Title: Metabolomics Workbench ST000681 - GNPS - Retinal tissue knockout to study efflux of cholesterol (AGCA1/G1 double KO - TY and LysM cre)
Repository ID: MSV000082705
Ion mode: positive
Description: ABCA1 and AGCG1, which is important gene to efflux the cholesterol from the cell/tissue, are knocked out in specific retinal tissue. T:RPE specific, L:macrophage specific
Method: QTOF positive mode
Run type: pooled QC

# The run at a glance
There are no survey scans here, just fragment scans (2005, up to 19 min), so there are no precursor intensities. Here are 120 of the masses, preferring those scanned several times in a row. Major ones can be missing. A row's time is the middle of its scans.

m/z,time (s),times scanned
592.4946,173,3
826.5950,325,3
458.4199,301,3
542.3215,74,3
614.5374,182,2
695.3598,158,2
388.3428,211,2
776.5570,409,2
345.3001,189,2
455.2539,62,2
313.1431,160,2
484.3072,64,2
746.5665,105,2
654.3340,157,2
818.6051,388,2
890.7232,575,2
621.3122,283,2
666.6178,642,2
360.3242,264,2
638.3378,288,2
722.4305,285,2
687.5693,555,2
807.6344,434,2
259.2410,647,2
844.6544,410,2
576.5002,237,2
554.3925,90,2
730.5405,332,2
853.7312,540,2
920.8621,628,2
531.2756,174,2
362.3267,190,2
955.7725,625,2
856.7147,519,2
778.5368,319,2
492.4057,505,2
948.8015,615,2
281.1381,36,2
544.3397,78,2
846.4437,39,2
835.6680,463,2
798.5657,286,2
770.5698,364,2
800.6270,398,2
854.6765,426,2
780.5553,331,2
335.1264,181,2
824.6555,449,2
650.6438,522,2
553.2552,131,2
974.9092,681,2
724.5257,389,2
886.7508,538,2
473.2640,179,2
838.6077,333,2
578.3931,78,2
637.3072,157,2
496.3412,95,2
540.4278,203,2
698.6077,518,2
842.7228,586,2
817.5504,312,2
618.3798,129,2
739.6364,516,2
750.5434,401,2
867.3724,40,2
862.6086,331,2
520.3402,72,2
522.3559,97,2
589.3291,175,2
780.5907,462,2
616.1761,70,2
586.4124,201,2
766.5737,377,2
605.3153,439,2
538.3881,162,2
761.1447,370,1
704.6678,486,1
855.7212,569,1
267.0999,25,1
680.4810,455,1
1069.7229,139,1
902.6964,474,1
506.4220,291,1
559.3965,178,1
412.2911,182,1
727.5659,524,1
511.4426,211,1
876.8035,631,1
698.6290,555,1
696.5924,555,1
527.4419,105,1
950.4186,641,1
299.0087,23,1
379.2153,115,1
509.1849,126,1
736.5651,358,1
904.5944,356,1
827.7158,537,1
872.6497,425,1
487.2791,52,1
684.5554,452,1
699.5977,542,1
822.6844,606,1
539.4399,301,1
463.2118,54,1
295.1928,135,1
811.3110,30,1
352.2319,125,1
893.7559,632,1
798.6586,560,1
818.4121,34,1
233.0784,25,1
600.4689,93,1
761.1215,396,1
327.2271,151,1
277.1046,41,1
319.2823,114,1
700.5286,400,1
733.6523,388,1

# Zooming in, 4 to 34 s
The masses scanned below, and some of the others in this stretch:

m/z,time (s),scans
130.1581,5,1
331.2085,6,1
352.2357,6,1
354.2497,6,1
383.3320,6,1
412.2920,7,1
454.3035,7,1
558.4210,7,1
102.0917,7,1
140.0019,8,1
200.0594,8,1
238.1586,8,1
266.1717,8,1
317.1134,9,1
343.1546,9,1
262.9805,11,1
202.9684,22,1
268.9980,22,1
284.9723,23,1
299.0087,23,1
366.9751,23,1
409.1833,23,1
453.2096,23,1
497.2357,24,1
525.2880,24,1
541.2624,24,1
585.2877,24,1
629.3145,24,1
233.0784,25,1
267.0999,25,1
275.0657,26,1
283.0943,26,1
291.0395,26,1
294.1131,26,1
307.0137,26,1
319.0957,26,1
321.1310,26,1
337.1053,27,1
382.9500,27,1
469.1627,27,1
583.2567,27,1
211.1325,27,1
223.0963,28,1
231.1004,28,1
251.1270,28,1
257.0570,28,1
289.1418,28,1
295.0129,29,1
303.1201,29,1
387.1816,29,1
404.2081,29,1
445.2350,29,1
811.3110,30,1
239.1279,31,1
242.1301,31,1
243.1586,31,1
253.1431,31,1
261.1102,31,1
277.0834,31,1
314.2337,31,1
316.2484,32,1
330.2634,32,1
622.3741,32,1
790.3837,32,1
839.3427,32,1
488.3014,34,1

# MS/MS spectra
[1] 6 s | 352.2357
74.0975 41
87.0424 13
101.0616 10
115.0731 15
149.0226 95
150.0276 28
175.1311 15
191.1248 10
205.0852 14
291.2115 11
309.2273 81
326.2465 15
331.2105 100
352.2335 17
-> No formula scored well. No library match.

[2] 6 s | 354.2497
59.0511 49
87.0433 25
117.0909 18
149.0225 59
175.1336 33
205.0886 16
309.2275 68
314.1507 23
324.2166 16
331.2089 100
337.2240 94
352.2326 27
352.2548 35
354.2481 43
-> Neutral losses: CH3NO to 309.2275. Fragments with one fitting formula: 87.0433 C4H7O2+. No formula scored well. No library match.

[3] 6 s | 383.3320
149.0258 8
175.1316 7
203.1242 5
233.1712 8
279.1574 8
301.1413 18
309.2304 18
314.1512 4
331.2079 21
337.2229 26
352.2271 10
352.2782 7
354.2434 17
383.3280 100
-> No formula scored well. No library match.

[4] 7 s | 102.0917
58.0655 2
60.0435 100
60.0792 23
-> Tentative composition C5H12NO+.
Fragment ions:
60.0435 = C2H6NO+ (loss of C3H6)

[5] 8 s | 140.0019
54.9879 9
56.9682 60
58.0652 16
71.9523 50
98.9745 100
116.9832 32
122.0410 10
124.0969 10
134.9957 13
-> Likely inorganic or metal-containing ion.

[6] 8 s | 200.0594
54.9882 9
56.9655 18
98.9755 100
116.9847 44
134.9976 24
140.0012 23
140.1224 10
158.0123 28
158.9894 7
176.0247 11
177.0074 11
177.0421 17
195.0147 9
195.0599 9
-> Probably not a sample metabolite as such: calcium adduct ion, CaC7H14NO3+.

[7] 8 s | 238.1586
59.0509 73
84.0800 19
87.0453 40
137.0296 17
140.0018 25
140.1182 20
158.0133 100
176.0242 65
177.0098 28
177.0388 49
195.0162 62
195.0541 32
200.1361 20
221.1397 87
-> No formula scored well. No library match.

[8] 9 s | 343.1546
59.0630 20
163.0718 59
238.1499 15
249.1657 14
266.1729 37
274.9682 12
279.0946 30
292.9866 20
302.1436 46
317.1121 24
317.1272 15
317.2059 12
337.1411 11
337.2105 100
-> Tentative composition C20H23O5+. Much of the strong signal is not assigned to this ion.

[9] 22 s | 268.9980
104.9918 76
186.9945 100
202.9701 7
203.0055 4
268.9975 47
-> Probably not a sample metabolite as such: salt cluster ion, C6H9O6Na4+.

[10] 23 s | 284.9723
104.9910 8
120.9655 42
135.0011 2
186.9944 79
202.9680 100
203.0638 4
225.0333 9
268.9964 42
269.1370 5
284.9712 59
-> Probably not a sample metabolite as such: salt cluster ion, C6H9O6Na3K+.

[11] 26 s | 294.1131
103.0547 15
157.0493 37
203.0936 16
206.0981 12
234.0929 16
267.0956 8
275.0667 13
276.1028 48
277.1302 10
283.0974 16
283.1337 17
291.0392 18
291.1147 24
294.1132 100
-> Tentative composition C18H16NO3+. This scan alone may not settle the call.

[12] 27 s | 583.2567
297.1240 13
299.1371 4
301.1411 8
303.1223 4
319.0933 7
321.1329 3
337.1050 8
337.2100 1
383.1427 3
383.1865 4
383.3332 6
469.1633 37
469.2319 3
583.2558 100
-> Tentative composition C33H35N4O6+.
Fragment ions:
583.2558 = C33H35N4O6+ (precursor)
319.0933 = C15H15N2O6+
299.1371 = C17H19N2O3+
297.1240 = C17H17N2O3+

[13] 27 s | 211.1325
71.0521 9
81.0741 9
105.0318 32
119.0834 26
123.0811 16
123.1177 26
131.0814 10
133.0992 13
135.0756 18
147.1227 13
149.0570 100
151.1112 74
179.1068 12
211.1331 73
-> Tentative composition C12H19O3+.

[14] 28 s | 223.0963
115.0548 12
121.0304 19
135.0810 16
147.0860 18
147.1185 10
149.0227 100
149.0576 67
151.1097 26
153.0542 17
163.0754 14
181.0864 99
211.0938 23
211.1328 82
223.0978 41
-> C12H15O4+; most likely C12H14O4 as [M+H]+. No structure assigned.
Fragment ions:
223.0978 = C12H15O4+ (precursor)
181.0864 = C10H13O3+ (loss of C2H2O)
163.0754 = C10H11O2+ (loss of C2H4O2)
153.0542 = C8H9O3+ (loss of C4H6O)
149.0227 = C8H5O3+ (loss of C4H10O)
135.0810 = C9H11O+ (loss of C3H4O3)
115.0548 = C9H7+ (loss of C3H8O4)
Possible structures for C12H14O4 [M+H]+ (probability):
Diethyl phthalate, CCOC(=O)c1ccccc1C(=O)OCC, p=0.26
something else, p=0.74

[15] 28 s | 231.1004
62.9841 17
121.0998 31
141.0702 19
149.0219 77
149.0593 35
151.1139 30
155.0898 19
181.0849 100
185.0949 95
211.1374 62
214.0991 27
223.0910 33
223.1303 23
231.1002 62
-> Neutral losses: CH2O2 to 185.0949. Fragments with one fitting formula: 141.0702 C11H9+. No formula scored well. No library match.

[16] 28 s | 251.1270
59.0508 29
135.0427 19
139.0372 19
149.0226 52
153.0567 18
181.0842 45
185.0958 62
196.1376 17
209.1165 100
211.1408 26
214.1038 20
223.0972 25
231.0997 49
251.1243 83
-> Tentative composition C12H20NaO4+. The call may need more than this one scan.

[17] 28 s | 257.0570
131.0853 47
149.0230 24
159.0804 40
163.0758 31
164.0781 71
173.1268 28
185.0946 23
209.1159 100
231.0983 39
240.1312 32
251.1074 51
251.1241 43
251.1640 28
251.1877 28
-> Neutral losses: H3PO4 to 159.0804. Fragments with one fitting formula: 131.0853 C10H11+. No formula scored well. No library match.

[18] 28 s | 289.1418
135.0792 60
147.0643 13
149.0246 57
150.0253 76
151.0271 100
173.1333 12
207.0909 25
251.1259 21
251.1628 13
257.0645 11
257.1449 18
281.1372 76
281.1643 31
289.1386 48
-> Tentative composition C15H22NaO4+. Much of the strong signal is not assigned to this ion.

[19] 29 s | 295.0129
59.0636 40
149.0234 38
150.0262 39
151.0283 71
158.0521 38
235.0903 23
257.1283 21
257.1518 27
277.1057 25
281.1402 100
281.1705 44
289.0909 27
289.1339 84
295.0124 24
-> No formula scored well. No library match.

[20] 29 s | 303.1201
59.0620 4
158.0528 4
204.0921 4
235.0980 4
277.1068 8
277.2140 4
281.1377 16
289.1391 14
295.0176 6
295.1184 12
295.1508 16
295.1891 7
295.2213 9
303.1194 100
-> The ion is C15H20NaO5+. Another ion of the same compound would help confirm this.

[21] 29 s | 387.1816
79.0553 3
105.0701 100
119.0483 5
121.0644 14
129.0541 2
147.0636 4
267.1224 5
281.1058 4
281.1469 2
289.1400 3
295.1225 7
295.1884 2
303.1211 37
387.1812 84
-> C22H27O6+; most likely C22H26O6 as [M+H]+. No structure assigned.
Fragment ions:
387.1812 = C22H27O6+ (precursor)
303.1211 = C17H19O5+ (loss of C5H8O)
267.1224 = C14H19O5+ (loss of C8H8O)
121.0644 = C8H9O+
119.0483 = C8H7O+
105.0701 = C8H9+
Possible structures for C22H26O6 [M+H]+ (probability):
Cc1ccc(C2OC3COC(c4ccc(C)cc4)OC3C(C(O)CO)O2)cc1, p=0.51
Cc1ccc(C2OCC(C3OC(c4ccc(C)cc4)OC3C(O)CO)O2)cc1, p=0.05
Cc1ccc(C2OCC(C(O)C(O)C3COC(c4ccc(C)cc4)O3)O2)cc1, p=0.04
something else, p=0.40

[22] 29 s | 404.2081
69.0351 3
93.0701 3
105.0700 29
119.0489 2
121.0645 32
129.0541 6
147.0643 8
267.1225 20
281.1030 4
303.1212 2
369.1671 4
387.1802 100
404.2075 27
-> Comes out with scan 21, and the two masses fit one molecule, C22H26O6, as [M+H]+ there and [M+NH4]+ here. That would make the ion C22H30NO6+.
Fragment ions:
404.2075 = C22H30NO6+ (precursor)
387.1802 = C22H27O6+ (loss of NH3)
369.1671 = C22H25O5+ (loss of H2O + NH3)
281.1030 = C14H17O6+ (loss of C8H13N)
267.1225 = C14H19O5+ (loss of C8H11NO)
147.0643 = C6H11O4+
129.0541 = C6H9O3+
121.0645 = C8H9O+
105.0700 = C8H9+
Possible structures for C22H26O6 [M+NH4]+ (probability):
Cc1ccc(C2OC3COC(c4ccc(C)cc4)OC3C(C(O)CO)O2)cc1, p=0.47
Cc1cccc(C2OC3COC(c4cccc(C)c4)OC3C(C(O)CO)O2)c1, p=0.06
Cc1ccccc1C1OC2COC(c3ccccc3C)OC2C(C(O)CO)O1, p=0.05
Cc1ccc(C2OCC(C3OC(c4ccc(C)cc4)OC3C(O)CO)O2)cc1, p=0.04
something else, p=0.38

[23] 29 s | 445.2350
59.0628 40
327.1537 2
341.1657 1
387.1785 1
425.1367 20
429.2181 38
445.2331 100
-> The ion is C24H33N2O6+. Another ion of the same compound would help confirm this.

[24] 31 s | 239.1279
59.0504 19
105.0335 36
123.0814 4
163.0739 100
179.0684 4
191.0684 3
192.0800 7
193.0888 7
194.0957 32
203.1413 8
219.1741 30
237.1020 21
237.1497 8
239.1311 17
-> The ion is C13H19O4+. This scan alone may not settle the call.

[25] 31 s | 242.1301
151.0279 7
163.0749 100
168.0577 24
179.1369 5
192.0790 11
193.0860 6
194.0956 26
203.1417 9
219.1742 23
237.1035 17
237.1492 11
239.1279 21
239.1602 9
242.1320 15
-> Ranked ion formulas (unconfirmed): C14H16N3O+, score 0.09. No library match.

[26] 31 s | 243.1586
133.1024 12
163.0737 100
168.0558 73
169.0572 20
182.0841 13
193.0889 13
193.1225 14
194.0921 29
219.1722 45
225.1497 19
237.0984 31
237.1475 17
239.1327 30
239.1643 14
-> No formula scored well. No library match.

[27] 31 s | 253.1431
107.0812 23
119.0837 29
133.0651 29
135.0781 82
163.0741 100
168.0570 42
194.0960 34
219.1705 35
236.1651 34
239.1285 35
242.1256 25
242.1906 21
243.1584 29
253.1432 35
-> Tentative composition C14H21O4+. Much of the strong signal is not assigned to this ion.

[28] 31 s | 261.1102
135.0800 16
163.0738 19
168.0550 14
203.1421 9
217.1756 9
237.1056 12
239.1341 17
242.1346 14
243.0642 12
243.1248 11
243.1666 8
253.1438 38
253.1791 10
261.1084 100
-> The ion is C13H18NaO4+. Another ion of the same compound would help confirm this.

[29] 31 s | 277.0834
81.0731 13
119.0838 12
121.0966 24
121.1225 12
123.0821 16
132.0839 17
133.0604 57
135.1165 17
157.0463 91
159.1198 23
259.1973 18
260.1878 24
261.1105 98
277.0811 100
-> Fragments with one fitting formula: 135.1165 C10H15+, 121.0966 C4H13N2O2+. No formula scored well. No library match.

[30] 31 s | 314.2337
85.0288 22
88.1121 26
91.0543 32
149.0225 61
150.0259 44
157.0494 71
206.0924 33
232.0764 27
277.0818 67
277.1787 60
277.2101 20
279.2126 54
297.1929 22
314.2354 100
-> Fragments with one fitting formula: 91.0543 C7H7+, 88.1121 C5H14N+, 85.0288 C4H5O2+. Commonly read as 91.0543 (benzyl or tropylium), though other structures fit. No formula scored well. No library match.

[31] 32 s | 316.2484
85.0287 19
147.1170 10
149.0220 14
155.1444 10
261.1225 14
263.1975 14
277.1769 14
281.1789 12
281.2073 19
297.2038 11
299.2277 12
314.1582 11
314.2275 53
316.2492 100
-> Tentative composition C17H34NO4+.

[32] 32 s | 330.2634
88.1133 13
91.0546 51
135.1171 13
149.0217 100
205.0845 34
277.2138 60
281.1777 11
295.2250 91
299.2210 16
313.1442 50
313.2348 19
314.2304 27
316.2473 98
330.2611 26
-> Neutral losses: NH3 to 313.2348, CH5N to 299.2210, H2O + NH3 to 295.2250. Fragments with one fitting formula: 91.0546 C7H7+. Commonly read as 91.0546 (benzyl or tropylium), though other structures fit. No formula scored well. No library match.

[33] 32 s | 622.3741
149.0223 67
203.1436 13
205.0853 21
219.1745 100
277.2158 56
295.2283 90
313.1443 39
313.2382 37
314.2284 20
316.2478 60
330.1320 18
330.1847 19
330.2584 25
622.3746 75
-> No formula scored well. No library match.

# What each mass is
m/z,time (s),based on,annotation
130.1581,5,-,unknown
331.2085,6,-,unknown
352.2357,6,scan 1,unknown
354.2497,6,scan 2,unknown
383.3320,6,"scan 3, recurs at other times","unknown (perhaps background, or a peak's tail)"
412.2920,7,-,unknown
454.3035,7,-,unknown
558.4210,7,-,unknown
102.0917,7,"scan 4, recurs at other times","tentatively C5H12NO+ (perhaps background, or a peak's tail)"
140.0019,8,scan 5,probably an inorganic or metal-containing ion
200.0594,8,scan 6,probably a calcium adduct ion
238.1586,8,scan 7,unknown
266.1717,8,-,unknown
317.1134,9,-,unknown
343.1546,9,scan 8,tentatively C20H23O5+ (the spectrum may be mixed)
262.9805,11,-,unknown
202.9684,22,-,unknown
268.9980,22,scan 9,probably a salt cluster ion
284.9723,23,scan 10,probably a salt cluster ion
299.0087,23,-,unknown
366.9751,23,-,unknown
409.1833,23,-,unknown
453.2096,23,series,"probably a PEG-type polymer or detergent, one of a series with steps of C2H4O"
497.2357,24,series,"probably a PEG-type polymer or detergent, one of a series with steps of C2H4O"
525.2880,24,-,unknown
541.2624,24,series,"probably a PEG-type polymer or detergent, one of a series with steps of C2H4O"
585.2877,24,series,"probably a PEG-type polymer or detergent, one of a series with steps of C2H4O"
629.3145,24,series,"probably a PEG-type polymer or detergent, one of a series with steps of C2H4O"
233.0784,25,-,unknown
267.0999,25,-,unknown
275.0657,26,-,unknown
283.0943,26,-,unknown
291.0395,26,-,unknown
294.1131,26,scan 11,tentatively C18H16NO3+
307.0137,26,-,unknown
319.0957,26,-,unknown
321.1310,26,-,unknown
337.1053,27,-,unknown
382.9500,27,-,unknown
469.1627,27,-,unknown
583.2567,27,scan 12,tentatively C33H35N4O6+
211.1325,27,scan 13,tentatively C12H19O3+
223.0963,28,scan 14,probably C12H14O4 [M+H]+
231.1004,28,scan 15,unknown
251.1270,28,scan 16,tentatively C12H20NaO4+
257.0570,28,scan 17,unknown
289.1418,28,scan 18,tentatively C15H22NaO4+ (the spectrum may be mixed)
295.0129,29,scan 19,unknown
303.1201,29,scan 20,probably C15H20NaO5+
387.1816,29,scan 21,probably C22H26O6 [M+H]+
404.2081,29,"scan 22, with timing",probably [M+NH4]+ of the molecule that gives 387.1816 (C22H26O6)
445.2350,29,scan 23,probably C24H33N2O6+
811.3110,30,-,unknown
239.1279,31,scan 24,probably C13H19O4+
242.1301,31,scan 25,unknown
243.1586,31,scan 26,unknown
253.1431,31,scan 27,tentatively C14H21O4+ (the spectrum may be mixed)
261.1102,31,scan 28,probably C13H18NaO4+
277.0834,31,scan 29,unknown
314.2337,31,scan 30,unknown
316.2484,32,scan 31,tentatively C17H34NO4+
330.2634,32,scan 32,unknown
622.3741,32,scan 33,unknown
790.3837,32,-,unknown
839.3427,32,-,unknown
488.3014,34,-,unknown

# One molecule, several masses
- At 29 s, 2 masses probably come from one molecule, C22H26O6: 387.1816 [M+H]+ and 404.2081 [M+NH4]+.